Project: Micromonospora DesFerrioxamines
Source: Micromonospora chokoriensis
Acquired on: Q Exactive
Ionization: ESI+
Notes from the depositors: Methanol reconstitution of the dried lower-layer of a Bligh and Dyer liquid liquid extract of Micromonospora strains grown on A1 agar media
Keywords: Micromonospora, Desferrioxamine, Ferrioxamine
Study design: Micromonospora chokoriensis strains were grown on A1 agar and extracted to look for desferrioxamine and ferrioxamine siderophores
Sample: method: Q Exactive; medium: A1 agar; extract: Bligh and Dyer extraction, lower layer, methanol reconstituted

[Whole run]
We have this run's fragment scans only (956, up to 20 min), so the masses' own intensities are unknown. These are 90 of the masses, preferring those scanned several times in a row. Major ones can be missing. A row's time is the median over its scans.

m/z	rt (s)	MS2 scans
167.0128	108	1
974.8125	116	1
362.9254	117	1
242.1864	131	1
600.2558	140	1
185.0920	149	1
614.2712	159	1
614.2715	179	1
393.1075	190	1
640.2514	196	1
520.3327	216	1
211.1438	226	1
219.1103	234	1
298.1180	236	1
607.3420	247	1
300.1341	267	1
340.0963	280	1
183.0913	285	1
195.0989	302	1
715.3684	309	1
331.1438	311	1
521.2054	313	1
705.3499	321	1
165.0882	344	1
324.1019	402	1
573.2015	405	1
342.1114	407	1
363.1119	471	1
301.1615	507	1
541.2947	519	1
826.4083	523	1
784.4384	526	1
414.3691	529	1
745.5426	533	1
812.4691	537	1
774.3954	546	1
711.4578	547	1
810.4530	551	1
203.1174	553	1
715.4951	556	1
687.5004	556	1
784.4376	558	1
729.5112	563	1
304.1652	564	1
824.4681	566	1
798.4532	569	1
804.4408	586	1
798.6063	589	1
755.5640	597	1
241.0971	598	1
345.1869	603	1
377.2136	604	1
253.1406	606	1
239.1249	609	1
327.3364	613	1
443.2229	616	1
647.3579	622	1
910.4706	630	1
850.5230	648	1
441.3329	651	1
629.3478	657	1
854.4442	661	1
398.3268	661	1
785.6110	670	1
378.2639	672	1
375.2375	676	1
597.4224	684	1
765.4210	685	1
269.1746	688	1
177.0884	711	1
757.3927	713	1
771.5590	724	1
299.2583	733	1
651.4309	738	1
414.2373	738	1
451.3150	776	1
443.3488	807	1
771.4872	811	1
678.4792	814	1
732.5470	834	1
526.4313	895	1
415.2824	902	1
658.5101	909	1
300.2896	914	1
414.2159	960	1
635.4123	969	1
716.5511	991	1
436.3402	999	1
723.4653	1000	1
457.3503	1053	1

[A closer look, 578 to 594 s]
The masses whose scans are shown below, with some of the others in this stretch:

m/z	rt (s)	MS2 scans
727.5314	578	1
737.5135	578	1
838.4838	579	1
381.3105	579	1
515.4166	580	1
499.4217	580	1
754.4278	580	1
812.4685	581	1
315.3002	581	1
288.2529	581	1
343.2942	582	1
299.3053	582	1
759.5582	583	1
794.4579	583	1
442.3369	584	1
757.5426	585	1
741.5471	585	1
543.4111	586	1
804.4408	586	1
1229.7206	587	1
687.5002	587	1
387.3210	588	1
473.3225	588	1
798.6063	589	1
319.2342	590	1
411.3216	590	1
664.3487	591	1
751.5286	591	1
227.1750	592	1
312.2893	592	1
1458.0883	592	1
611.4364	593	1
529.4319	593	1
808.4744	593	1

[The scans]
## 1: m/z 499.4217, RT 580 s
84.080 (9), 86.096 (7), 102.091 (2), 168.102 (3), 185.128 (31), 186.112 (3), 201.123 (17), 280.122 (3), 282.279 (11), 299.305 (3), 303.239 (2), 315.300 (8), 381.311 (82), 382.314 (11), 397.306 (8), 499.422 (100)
Ion formula probably C27H55N4O4+. (p = 0.82).
Peaks: 499.422 C27H55N4O4+ (precursor) | 397.306 C22H41N2O4+ | 381.311 C22H41N2O3+ | 315.300 C18H39N2O2+ | 282.279 C18H36NO+ | 201.123 C9H17N2O3+ | 185.128 C9H17N2O2+ | 86.096 C5H12N+ | 84.080 C5H10N+

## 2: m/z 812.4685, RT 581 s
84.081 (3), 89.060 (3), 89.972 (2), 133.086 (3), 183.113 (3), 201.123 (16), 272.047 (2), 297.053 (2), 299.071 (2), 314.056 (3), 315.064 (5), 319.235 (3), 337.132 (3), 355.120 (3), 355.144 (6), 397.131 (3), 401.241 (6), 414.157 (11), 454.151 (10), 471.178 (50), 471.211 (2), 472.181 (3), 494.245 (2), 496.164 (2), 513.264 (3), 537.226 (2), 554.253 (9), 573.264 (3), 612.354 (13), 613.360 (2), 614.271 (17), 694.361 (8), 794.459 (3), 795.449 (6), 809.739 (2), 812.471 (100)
Low-mass fragments fit 133.086 C6H13O3+, 89.060 C4H9O2+, 84.081 C5H10N+. No formula scored well. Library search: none.

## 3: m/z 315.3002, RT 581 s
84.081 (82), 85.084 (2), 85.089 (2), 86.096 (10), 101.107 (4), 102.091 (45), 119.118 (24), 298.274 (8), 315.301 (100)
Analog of Lys-C13:0 (CCCCCCCCCCCCC(=O)NC(CCCCN)C(=O)O); mass difference -27.9949, -CO. Formula C18H38N2O2, [M+H]+. Treat the relationship as a lead only.
Peaks: 315.301 C18H39N2O2+ (precursor) | 119.118 C5H15N2O+ | 102.091 C5H12NO+ | 101.107 C5H13N2+ | 84.081 C5H10N+

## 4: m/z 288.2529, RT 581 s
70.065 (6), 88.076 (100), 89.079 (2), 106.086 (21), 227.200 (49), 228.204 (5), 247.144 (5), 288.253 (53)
Tentatively Lauryl diethanolamide, CCCCCCCCCCCC(=O)N(CCO)CCO or a related isomer (C16H33NO3, [M+H]+). (p = 0.61).
Peaks: 288.253 C16H34NO3+ (precursor) | 227.200 C14H27O2+ loss of C2H7NO | 106.086 C4H12NO2+ | 88.076 C4H10NO+ | 70.065 C4H8N+

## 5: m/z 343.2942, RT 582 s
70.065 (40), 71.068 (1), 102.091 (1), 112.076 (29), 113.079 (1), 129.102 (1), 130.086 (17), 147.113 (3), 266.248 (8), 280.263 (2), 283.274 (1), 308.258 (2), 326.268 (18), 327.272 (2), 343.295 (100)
The ion is C19H39N2O3+. (p = 0.96).
Peaks: 343.295 C19H39N2O3+ (precursor) | 326.268 C19H36NO3+ loss of NH3 | 280.263 C18H34NO+ loss of CH5NO2 | 266.248 C17H32NO+ loss of C2H7NO2 | 147.113 C6H15N2O2+ | 130.086 C6H12NO2+ | 112.076 C6H10NO+ | 70.065 C4H8N+

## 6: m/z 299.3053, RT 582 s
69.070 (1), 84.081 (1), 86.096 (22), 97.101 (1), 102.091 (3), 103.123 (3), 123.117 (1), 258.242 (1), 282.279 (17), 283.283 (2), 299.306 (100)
C18H39N2O+; most likely C18H38N2O as [M+H]+. No structure assigned. (p = 0.79). Likely class: Fatty Acyls.
Structure candidates for C18H38N2O [M+H]+, most likely first: 0.17 CCCCCCCCCCCCC(=O)NCCCCCN (in silico) | 0.83 none of these
Peaks: 299.306 C18H39N2O+ (precursor) | 282.279 C18H36NO+ loss of NH3 | 103.123 C5H15N2+ | 102.091 C5H12NO+ | 86.096 C5H12N+ | 84.081 C5H10N+ | 69.070 C5H9+

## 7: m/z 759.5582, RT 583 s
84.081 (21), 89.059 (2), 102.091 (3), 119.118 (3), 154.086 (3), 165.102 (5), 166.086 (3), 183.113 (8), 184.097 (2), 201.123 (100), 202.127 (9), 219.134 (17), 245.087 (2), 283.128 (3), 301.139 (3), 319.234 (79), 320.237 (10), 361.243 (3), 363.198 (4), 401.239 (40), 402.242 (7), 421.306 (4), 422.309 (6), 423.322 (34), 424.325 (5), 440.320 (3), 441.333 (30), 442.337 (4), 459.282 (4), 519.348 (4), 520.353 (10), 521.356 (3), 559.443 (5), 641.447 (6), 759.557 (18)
C38H75N6O9+ fits the precursor's mass; [M+H]+ of C38H74N6O9. Structure not assigned.
Peaks: 759.557 C38H75N6O9+ (precursor) | 641.447 C33H61N4O8+ | 559.443 C29H59N4O6+ | 459.282 C21H39N4O7+ | 441.333 C24H45N2O5+ | 423.322 C24H43N2O4+ | 401.239 C18H33N4O6+ | 319.234 C14H31N4O4+ | 219.134 C9H19N2O4+ | 201.123 C9H17N2O3+ | 183.113 C9H15N2O2+ | 165.102 C9H13N2O+ | 84.081 C5H10N+

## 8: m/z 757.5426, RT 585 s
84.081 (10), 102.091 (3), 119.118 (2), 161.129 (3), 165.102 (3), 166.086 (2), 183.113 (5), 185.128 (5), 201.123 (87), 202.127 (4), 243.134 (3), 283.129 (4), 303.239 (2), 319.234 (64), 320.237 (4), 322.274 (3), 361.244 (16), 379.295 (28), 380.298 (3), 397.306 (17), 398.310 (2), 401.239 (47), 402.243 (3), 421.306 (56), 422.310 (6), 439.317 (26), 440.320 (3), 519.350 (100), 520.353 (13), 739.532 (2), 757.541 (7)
Ion formula probably C38H73N6O9+. (p = 0.58).
Peaks: 757.541 C38H73N6O9+ (precursor) | 519.350 C23H47N6O7+ | 439.317 C24H43N2O5+ | 421.306 C24H41N2O4+ | 401.239 C18H33N4O6+ | 379.295 C22H39N2O3+ | 361.244 C16H33N4O5+ | 319.234 C14H31N4O4+ | 283.129 C13H19N2O5+ | 201.123 C9H17N2O3+ | 185.128 C9H17N2O2+ | 183.113 C9H15N2O2+ | 84.081 C5H10N+

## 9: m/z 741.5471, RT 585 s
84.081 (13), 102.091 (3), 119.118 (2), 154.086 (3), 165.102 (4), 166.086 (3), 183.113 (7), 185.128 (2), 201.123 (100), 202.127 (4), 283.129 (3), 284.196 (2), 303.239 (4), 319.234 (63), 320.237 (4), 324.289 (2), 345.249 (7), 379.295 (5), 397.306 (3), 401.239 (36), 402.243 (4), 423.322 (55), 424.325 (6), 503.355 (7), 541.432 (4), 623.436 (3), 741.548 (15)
Appears at about the same time as scan 7, and the two masses fit one molecule, C38H74N6O9, as [M+H]+ there and [M+H-H2O]+ here. So this ion is probably C38H73N6O8+.
Peaks: 741.548 C38H73N6O8+ (precursor) | 623.436 C33H59N4O7+ | 423.322 C24H43N2O4+ | 401.239 C18H33N4O6+ | 324.289 C20H38NO2+ | 283.129 C13H19N2O5+ | 201.123 C9H17N2O3+ | 183.113 C9H15N2O2+ | 165.102 C9H13N2O+

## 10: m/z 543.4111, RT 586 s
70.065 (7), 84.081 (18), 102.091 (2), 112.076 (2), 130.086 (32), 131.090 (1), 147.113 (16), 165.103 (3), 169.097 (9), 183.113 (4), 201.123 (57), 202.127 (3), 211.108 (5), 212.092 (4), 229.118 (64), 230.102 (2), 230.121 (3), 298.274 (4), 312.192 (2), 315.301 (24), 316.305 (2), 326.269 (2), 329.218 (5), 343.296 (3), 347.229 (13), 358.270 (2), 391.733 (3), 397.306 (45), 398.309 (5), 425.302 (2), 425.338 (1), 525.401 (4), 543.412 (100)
C28H55N4O6+; most likely C28H54N4O6 as [M+H]+. No structure assigned. (p = 0.99).
Peaks: 543.412 C28H55N4O6+ (precursor) | 525.401 C28H53N4O5+ loss of H2O | 397.306 C22H41N2O4+ | 347.229 C15H31N4O5+ | 343.296 C19H39N2O3+ | 329.218 C15H29N4O4+ | 315.301 C18H39N2O2+ | 298.274 C18H36NO2+ | 229.118 C10H17N2O4+ | 212.092 C10H14NO4+ | 211.108 C10H15N2O3+ | 201.123 C9H17N2O3+ | 183.113 C9H15N2O2+ | 169.097 C8H13N2O2+ | 165.103 C9H13N2O+ | 147.113 C6H15N2O2+ | 130.086 C6H12NO2+ | 84.081 C5H10N+ | 70.065 C4H8N+

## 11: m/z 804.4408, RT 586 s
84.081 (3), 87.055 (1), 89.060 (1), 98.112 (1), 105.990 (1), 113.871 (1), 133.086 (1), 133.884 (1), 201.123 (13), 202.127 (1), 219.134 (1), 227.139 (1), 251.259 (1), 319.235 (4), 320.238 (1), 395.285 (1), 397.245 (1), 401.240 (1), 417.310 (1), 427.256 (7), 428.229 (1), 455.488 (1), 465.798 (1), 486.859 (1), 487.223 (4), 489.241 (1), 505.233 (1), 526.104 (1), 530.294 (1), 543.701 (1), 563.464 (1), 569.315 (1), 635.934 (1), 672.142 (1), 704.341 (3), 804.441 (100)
Low-mass fragments fit 133.086 C6H13O3+, 89.060 C4H9O2+, 84.081 C5H10N+. Commonly read as 84.081 (lysine or pipecolate immonium), though other structures fit. No formula scored well. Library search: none.

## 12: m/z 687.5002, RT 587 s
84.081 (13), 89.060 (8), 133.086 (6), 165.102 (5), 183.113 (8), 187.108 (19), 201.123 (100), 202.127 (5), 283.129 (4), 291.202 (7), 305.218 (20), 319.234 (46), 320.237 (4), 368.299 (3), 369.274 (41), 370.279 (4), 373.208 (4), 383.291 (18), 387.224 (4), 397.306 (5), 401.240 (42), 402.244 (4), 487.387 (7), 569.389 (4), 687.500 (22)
C34H67N6O8+; most likely C34H66N6O8 as [M+H]+. No structure assigned. (p = 0.92). Likely class: Fatty Acyls.
Structure candidates for C34H66N6O8 [M+H]+, most likely first: 0.14 CC(C)CCCCCCCC(=O)N(O)CCCCCNC(=O)CCC(=O)N(O)CCCCCNC(=O)CCC(=O)N(O)CCCCCN (in silico) | 0.08 CCCCCCCCCCC(=O)N(O)CCCCCNC(=O)CCC(=O)N(O)CCCCCNC(=O)CCC(=O)N(O)CCCCCN (in silico) | 0.78 none of these
Peaks: 687.500 C34H67N6O8+ (precursor) | 569.389 C29H53N4O7+ | 401.240 C18H33N4O6+ | 397.306 C22H41N2O4+ | 383.291 C21H39N2O4+ | 373.208 C16H29N4O6+ | 369.274 C20H37N2O4+ | 319.234 C14H31N4O4+ | 305.218 C13H29N4O4+ | 291.202 C12H27N4O4+ | 201.123 C9H17N2O3+ | 187.108 C8H15N2O3+ | 183.113 C9H15N2O2+ | 165.102 C9H13N2O+ | 84.081 C5H10N+

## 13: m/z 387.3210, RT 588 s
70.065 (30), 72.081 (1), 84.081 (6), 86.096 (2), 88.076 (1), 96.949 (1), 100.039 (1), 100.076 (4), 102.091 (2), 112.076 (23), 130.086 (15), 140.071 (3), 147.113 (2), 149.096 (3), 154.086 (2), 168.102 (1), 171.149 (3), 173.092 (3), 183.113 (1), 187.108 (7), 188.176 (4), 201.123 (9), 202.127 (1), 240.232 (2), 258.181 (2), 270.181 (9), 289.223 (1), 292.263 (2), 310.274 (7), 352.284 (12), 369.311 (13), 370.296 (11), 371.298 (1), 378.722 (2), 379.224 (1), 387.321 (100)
C21H43N2O4+; most likely C21H42N2O4 as [M+H]+. No structure assigned. (p = 0.82).
Peaks: 387.321 C21H43N2O4+ (precursor) | 370.296 C21H40NO4+ loss of NH3 | 369.311 C21H41N2O3+ loss of H2O | 352.284 C21H38NO3+ loss of H2O + NH3 | 310.274 C19H36NO2+ loss of C2H7NO2 | 292.263 C19H34NO+ | 240.232 C15H30NO+ | 201.123 C9H17N2O3+ | 187.108 C8H15N2O3+ | 173.092 C7H13N2O3+ | 171.149 C9H19N2O+ | 168.102 C9H14NO2+ | 154.086 C8H12NO2+ | 149.096 C10H13O+ | 147.113 C6H15N2O2+ | 140.071 C7H10NO2+ | 130.086 C6H12NO2+ | 112.076 C6H10NO+ | 102.091 C5H12NO+ | 100.076 C5H10NO+ | 86.096 C5H12N+ | 84.081 C5H10N+ | 72.081 C4H10N+ | 70.065 C4H8N+

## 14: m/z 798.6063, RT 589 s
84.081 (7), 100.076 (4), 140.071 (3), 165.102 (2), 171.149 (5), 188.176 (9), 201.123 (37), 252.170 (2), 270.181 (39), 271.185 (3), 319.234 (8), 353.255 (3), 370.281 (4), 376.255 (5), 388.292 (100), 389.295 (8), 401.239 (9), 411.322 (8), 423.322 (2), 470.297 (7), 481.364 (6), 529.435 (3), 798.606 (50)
Low-mass fragments fit 171.149 C9H19N2O+, 84.081 C5H10N+. No formula scored well. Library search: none.

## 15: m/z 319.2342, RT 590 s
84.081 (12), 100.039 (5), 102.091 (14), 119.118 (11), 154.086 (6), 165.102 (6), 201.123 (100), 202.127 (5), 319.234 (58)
The ion is C14H31N4O4+. Possibly formed in the source. (p = 0.93).
Peaks: 319.234 C14H31N4O4+ (precursor) | 201.123 C9H17N2O3+ | 165.102 C9H13N2O+ | 154.086 C8H12NO2+ | 119.118 C5H15N2O+ | 102.091 C5H12NO+ | 100.039 C4H6NO2+ | 84.081 C5H10N+

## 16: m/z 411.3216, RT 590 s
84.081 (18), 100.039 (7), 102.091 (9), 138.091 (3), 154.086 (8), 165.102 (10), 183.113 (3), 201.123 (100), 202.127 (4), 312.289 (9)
The ion is C23H43N2O4+. (p = 0.94).
Peaks: 312.289 C19H38NO2+ loss of C4H5NO2 | 201.123 C9H17N2O3+ | 165.102 C9H13N2O+ | 154.086 C8H12NO2+ | 102.091 C5H12NO+ | 100.039 C4H6NO2+ | 84.081 C5H10N+

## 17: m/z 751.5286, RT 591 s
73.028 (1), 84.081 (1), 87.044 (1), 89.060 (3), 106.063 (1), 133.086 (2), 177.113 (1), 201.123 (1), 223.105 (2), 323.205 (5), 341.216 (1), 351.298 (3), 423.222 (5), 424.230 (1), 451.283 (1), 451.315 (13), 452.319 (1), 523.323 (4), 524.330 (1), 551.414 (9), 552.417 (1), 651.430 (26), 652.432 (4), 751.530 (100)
Low-mass fragments fit 133.086 C6H13O3+, 89.060 C4H9O2+. No formula scored well. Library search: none.

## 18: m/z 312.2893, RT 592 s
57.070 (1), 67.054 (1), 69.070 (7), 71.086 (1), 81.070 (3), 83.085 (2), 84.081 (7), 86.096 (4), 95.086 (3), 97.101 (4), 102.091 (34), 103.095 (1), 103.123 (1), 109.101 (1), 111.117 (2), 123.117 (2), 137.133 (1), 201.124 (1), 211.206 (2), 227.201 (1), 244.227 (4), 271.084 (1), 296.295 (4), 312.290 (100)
The ion is C19H38NO2+. (p = 0.96).
Peaks: 312.290 C19H38NO2+ (precursor) | 244.227 C14H30NO2+ loss of C5H8 | 211.206 C14H27O+ | 137.133 C10H17+ | 123.117 C9H15+ | 111.117 C8H15+ | 109.101 C8H13+ | 102.091 C5H12NO+ | 97.101 C7H13+ | 95.086 C7H11+ | 86.096 C5H12N+ | 84.081 C5H10N+ | 83.085 C6H11+ | 81.070 C6H9+ | 69.070 C5H9+ | 67.054 C5H7+

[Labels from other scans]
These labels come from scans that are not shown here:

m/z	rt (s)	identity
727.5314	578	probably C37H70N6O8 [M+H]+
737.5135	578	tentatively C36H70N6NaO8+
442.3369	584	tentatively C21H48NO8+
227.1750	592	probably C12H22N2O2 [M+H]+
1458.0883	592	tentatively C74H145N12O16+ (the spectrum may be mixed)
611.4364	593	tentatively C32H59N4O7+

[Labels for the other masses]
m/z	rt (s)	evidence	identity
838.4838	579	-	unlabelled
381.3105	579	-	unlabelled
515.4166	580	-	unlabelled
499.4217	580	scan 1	tentatively C27H55N4O4+
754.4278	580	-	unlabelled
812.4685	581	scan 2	unlabelled
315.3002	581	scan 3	probably C18H38N2O2 [M+H]+
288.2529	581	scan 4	tentatively Lauryl diethanolamide or an isomer, C16H33NO3 [M+H]+, usually a lab contaminant
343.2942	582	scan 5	C19H39N2O3+
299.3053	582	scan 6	probably C18H38N2O [M+H]+
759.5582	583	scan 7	probably C38H74N6O9 [M+H]+
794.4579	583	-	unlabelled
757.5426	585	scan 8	tentatively C38H73N6O9+
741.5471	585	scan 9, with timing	probably [M+H-H2O]+ of the molecule that gives 759.5582 (C38H74N6O9)
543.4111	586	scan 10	probably C28H54N4O6 [M+H]+
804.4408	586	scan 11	unlabelled
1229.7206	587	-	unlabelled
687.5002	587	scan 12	probably C34H66N6O8 [M+H]+
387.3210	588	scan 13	probably C21H42N2O4 [M+H]+
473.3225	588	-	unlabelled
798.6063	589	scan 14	unlabelled
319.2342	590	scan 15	C14H31N4O4+
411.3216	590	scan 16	C23H43N2O4+
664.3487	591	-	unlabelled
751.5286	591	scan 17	unlabelled
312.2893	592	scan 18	C19H38NO2+
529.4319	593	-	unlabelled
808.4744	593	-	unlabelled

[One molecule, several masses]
- At 583 s, 2 masses probably come from one molecule, C38H74N6O9: 759.5582 [M+H]+ and 741.5471 [M+H-H2O]+.